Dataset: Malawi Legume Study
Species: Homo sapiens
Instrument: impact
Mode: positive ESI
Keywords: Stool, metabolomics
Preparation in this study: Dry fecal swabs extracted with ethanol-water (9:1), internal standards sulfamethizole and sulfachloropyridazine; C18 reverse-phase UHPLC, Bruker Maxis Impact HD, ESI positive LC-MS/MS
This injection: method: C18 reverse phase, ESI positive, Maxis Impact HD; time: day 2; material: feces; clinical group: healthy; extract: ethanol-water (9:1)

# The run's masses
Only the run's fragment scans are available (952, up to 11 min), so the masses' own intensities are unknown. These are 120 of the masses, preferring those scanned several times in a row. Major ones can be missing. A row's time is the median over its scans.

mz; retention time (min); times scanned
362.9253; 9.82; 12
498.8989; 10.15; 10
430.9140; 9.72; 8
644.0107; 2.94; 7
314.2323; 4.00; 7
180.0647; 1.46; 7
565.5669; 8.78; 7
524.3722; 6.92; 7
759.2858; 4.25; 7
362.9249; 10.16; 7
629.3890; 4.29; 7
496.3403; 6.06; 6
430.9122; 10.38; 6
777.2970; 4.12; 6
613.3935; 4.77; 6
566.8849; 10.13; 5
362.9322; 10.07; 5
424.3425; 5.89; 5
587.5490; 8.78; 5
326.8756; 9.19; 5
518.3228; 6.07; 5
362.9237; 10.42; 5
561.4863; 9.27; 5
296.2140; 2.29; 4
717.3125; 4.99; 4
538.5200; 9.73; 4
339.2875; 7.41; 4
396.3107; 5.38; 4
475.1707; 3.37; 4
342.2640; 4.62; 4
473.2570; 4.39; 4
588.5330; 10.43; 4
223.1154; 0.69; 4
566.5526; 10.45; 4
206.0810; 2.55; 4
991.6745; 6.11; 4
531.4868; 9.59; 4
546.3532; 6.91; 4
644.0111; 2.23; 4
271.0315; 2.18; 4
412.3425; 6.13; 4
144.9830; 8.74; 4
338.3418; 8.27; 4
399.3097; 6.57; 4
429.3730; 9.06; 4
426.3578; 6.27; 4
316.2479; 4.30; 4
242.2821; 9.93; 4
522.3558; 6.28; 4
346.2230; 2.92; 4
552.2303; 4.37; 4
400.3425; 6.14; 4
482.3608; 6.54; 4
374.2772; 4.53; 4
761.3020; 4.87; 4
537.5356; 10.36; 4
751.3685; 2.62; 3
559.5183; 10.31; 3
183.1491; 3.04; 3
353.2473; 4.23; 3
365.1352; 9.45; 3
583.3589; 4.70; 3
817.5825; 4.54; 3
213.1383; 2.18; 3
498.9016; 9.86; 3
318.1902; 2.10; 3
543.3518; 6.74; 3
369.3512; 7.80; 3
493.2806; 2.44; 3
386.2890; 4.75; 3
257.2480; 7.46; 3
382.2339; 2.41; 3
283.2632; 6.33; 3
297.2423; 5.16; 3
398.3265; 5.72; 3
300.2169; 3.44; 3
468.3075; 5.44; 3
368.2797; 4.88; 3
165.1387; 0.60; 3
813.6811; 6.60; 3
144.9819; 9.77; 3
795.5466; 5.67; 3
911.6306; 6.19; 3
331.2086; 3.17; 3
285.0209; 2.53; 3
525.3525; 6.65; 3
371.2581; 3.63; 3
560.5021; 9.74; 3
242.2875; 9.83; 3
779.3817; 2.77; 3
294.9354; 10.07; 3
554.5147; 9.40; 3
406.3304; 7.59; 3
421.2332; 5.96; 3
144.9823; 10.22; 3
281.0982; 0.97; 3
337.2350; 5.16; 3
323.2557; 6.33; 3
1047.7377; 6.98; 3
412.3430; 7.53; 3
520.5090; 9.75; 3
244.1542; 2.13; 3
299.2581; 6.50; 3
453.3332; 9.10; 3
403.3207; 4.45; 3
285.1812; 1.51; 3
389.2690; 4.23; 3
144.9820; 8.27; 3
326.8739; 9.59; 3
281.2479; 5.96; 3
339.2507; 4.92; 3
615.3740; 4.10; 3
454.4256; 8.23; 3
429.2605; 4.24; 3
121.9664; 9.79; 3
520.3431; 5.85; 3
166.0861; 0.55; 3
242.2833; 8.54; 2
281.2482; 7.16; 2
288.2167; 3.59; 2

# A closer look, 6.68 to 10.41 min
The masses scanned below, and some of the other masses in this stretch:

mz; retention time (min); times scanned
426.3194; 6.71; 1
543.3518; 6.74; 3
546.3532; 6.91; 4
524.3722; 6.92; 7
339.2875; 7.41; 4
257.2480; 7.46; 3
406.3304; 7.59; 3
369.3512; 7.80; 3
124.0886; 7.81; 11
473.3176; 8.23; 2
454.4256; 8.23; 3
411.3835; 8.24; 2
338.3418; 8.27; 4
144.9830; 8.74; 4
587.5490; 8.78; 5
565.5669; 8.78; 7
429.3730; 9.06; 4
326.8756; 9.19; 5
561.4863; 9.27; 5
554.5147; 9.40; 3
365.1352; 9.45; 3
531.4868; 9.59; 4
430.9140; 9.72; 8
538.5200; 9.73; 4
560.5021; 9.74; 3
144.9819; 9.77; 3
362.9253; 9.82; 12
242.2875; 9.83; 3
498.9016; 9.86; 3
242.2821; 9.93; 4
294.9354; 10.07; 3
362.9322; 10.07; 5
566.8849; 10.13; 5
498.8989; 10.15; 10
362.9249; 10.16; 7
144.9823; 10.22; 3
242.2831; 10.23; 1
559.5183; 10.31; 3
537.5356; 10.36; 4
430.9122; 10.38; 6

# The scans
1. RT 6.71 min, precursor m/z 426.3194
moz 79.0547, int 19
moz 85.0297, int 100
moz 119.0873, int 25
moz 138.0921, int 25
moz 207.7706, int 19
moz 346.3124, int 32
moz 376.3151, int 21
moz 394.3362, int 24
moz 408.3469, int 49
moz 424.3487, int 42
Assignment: By mass alone: 138.0921 C8H12NO+, 85.0297 C4H5O2+, 79.0547 C6H7+.

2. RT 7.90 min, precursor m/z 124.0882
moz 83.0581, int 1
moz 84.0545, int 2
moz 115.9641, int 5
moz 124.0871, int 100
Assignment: Best ion formula, uncertain: C6H10N3+.

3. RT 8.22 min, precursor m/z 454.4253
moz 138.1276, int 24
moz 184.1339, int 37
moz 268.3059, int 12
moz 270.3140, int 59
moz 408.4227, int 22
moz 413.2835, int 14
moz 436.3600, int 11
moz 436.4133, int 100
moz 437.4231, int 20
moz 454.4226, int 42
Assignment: [M+H]+ of C28H55NO3; a weak lead is 10-(octadecylamino)-10-oxodecanoic acid, CCCCCCCCCCCCCCCCCCNC(=O)CCCCCCCCC(=O)O or something close to it. Estimated probability 0.63. Likely class: Fatty Acyls.
Peaks: 454.4226: C28H56NO3+ (precursor) | 436.4133: C28H54NO2+ | 408.4227: C27H54NO+ | 270.3140: C18H40N+ | 184.1339: C10H18NO2+ | 138.1276: C9H16N+

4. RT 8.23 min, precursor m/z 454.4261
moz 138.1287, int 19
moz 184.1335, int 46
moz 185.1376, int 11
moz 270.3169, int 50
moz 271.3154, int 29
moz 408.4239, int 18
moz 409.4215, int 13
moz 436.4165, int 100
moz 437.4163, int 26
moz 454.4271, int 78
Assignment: Ion formula C28H56NO3+; adduct and structure open. This scan alone may not settle the call. Estimated probability 0.96.
Peaks: 454.4271: C28H56NO3+ (precursor) | 436.4165: C28H54NO2+ | 270.3169: C18H40N+ | 184.1335: C10H18NO2+ | 138.1287: C9H16N+

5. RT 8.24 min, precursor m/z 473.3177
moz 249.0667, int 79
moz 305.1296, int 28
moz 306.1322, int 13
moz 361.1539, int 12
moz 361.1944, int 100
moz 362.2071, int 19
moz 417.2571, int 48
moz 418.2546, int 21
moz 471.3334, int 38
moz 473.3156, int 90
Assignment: C29H46O3P+; most likely C29H45O3P as [M+H]+. No structure assigned. This scan alone may not settle the call. Estimated probability 0.88.
Peaks: 473.3156: C29H46O3P+ (precursor) | 417.2571: C25H38O3P+ | 361.1944: C21H30O3P+ | 305.1296: C17H22O3P+ | 249.0667: C13H14O3P+
Candidates for C29H45O3P [M+H]+, with the chance of each: CC(C)(C)c1ccc(OP(C)(=O)Oc2ccc(C(C)(C)C)cc2C(C)(C)C)c(C(C)(C)C)c1 0.22 | bis(2,4-ditert-butylphenyl) methyl phosphite, COP(Oc1ccc(C(C)(C)C)cc1C(C)(C)C)Oc1ccc(C(C)(C)C)cc1C(C)(C)C 0.12 | Cc1cc(C(C)(C)C)c(OP(O)Oc2ccc(C(C)(C)C)cc2C(C)(C)C)c(C(C)(C)C)c1 0.10 | not listed 0.56

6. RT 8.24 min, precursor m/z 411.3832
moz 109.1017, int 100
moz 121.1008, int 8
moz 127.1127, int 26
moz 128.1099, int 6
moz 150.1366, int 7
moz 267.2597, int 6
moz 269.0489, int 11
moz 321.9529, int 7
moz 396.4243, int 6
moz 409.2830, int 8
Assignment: Best ion formula, uncertain: C26H51O3+. Estimated probability 0.83.
Peaks: 127.1127: C8H15O+ | 121.1008: C9H13+ | 109.1017: C8H13+
Candidates for C26H50O3 [M+H]+, with the chance of each: 6-(oxiran-2-yl)hexyl octadecanoate, CCCCCCCCCCCCCCCCCC(=O)OCCCCCCC1CO1 0.10 | 4-(oxolan-2-yl)butan-2-yl octadecanoate, CCCCCCCCCCCCCCCCCC(=O)OC(C)CCC1CCCO1 0.06 | not listed 0.84

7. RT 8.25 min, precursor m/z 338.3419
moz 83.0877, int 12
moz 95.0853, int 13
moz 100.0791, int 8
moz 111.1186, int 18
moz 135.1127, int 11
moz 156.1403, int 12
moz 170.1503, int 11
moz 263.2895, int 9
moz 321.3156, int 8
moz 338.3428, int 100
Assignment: Ion formula C22H44NO+; adduct and structure open.

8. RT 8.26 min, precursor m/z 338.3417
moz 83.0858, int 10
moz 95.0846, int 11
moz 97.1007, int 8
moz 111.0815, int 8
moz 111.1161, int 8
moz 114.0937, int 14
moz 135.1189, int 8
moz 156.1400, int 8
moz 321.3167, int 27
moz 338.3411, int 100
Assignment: Tentatively the lipid FA 22:1 amide (C22H43NO, [M+H]+). Estimated probability 0.62.
Peaks: 338.3411: C22H44NO+ (precursor) | 321.3167: C22H41O+ | 111.1161: C8H15+ | 111.0815: C7H11O+ | 97.1007: C7H13+ | 95.0846: C7H11+ | 83.0858: C6H11+

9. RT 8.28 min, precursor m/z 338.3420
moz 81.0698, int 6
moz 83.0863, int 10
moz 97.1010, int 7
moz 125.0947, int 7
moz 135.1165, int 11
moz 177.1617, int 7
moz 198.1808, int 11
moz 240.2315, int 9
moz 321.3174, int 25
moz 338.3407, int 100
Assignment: Tentatively the lipid FA 22:1 amide (C22H43NO, [M+H]+).

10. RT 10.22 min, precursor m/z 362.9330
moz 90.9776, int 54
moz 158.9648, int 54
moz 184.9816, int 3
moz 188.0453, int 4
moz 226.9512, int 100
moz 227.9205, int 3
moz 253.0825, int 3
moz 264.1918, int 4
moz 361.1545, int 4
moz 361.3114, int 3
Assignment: Probably not a sample metabolite as such: salt cluster ion, C2H9O10SNa6+. Estimated probability 0.97.

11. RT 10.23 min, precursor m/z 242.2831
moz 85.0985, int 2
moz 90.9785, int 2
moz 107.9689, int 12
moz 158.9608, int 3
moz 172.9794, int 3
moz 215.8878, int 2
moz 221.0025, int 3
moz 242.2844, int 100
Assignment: Best ion formula, uncertain: C16H36N+. This scan alone may not settle the call.

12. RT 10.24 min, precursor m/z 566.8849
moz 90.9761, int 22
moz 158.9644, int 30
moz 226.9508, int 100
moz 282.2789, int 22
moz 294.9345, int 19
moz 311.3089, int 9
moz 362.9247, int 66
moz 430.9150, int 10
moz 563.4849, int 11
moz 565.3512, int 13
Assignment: Reads as salt cluster ion. This scan alone may not settle the call. Estimated probability 0.62.

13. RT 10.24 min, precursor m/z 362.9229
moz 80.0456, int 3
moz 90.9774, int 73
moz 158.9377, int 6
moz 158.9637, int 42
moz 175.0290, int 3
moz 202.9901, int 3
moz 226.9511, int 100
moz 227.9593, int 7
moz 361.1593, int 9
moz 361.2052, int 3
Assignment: Reads as salt cluster ion. Estimated probability 0.80.

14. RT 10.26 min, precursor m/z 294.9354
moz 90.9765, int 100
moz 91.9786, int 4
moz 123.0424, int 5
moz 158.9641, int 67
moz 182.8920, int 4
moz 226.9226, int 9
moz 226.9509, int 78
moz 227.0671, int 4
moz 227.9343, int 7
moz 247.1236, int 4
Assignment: Reads as inorganic or metal-containing ion. Estimated probability 0.80.

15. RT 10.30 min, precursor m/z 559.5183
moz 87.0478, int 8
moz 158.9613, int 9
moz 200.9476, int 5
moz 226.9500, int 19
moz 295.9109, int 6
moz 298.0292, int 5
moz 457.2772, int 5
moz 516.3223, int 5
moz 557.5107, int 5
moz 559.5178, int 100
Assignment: Best ion formula, uncertain: C34H68N2NaO2+. This ion alone may not settle the call.

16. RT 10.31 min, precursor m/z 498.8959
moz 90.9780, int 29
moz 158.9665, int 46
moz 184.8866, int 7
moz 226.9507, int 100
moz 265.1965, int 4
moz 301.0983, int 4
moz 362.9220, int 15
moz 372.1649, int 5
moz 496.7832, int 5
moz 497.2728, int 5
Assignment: Reads as inorganic or metal-containing ion. Estimated probability 0.80.

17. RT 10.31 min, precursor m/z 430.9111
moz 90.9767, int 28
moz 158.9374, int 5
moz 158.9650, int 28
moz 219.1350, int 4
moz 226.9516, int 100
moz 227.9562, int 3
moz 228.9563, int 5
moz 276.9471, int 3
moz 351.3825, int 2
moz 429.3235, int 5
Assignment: Reads as salt cluster ion. Estimated probability 0.80.

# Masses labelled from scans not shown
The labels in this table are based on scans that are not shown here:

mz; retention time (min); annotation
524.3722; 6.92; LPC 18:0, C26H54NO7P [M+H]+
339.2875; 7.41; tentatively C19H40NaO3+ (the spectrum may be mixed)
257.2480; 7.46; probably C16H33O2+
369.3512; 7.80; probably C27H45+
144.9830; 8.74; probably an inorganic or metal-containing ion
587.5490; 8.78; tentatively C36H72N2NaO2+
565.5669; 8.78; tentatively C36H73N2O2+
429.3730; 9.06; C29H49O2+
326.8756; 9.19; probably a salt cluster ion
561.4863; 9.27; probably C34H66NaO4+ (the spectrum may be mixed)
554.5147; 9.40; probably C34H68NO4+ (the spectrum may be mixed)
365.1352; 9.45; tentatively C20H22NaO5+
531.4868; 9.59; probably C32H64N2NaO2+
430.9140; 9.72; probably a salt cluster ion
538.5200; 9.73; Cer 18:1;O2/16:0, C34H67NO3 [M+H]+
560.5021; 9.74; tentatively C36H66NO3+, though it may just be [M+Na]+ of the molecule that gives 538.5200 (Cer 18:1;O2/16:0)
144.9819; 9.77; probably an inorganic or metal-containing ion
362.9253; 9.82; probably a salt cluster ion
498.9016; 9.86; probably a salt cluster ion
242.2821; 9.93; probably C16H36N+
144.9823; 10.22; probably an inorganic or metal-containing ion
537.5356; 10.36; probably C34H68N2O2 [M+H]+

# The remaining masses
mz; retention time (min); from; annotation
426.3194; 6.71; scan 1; unlabelled
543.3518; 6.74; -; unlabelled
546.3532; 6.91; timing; probably [M+Na]+ of the molecule that gives 524.3722 (LPC 18:0)
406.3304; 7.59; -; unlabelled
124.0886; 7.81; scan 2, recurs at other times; tentatively C6H10N3+ (perhaps background, or a peak's tail)
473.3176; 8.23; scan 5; probably C29H45O3P [M+H]+
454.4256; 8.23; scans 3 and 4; tentatively 10-(octadecylamino)-10-oxodecanoic acid or an isomer, C28H55NO3 [M+H]+, usually a lab contaminant
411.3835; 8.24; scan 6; tentatively C26H51O3+
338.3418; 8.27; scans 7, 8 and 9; tentatively FA 22:1 amide, C22H43NO [M+H]+, usually a lab contaminant
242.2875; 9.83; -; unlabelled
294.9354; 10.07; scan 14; probably an inorganic or metal-containing ion
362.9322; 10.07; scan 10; probably a salt cluster ion
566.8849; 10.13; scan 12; probably a salt cluster ion
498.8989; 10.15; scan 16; probably an inorganic or metal-containing ion
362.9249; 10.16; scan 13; probably a salt cluster ion
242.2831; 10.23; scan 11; tentatively C16H36N+
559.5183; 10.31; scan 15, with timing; probably [M+Na]+ of the molecule that gives 537.5356 (C34H68N2O2)
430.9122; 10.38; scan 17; probably a salt cluster ion

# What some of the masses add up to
- At 6.92 min, 2 masses probably come from one molecule, LPC 18:0 (C26H54NO7P): 524.3722 [M+H]+ and 546.3532 [M+Na]+.
- At 10.36 min, 2 masses probably come from one molecule, C34H68N2O2: 537.5356 [M+H]+ and 559.5183 [M+Na]+.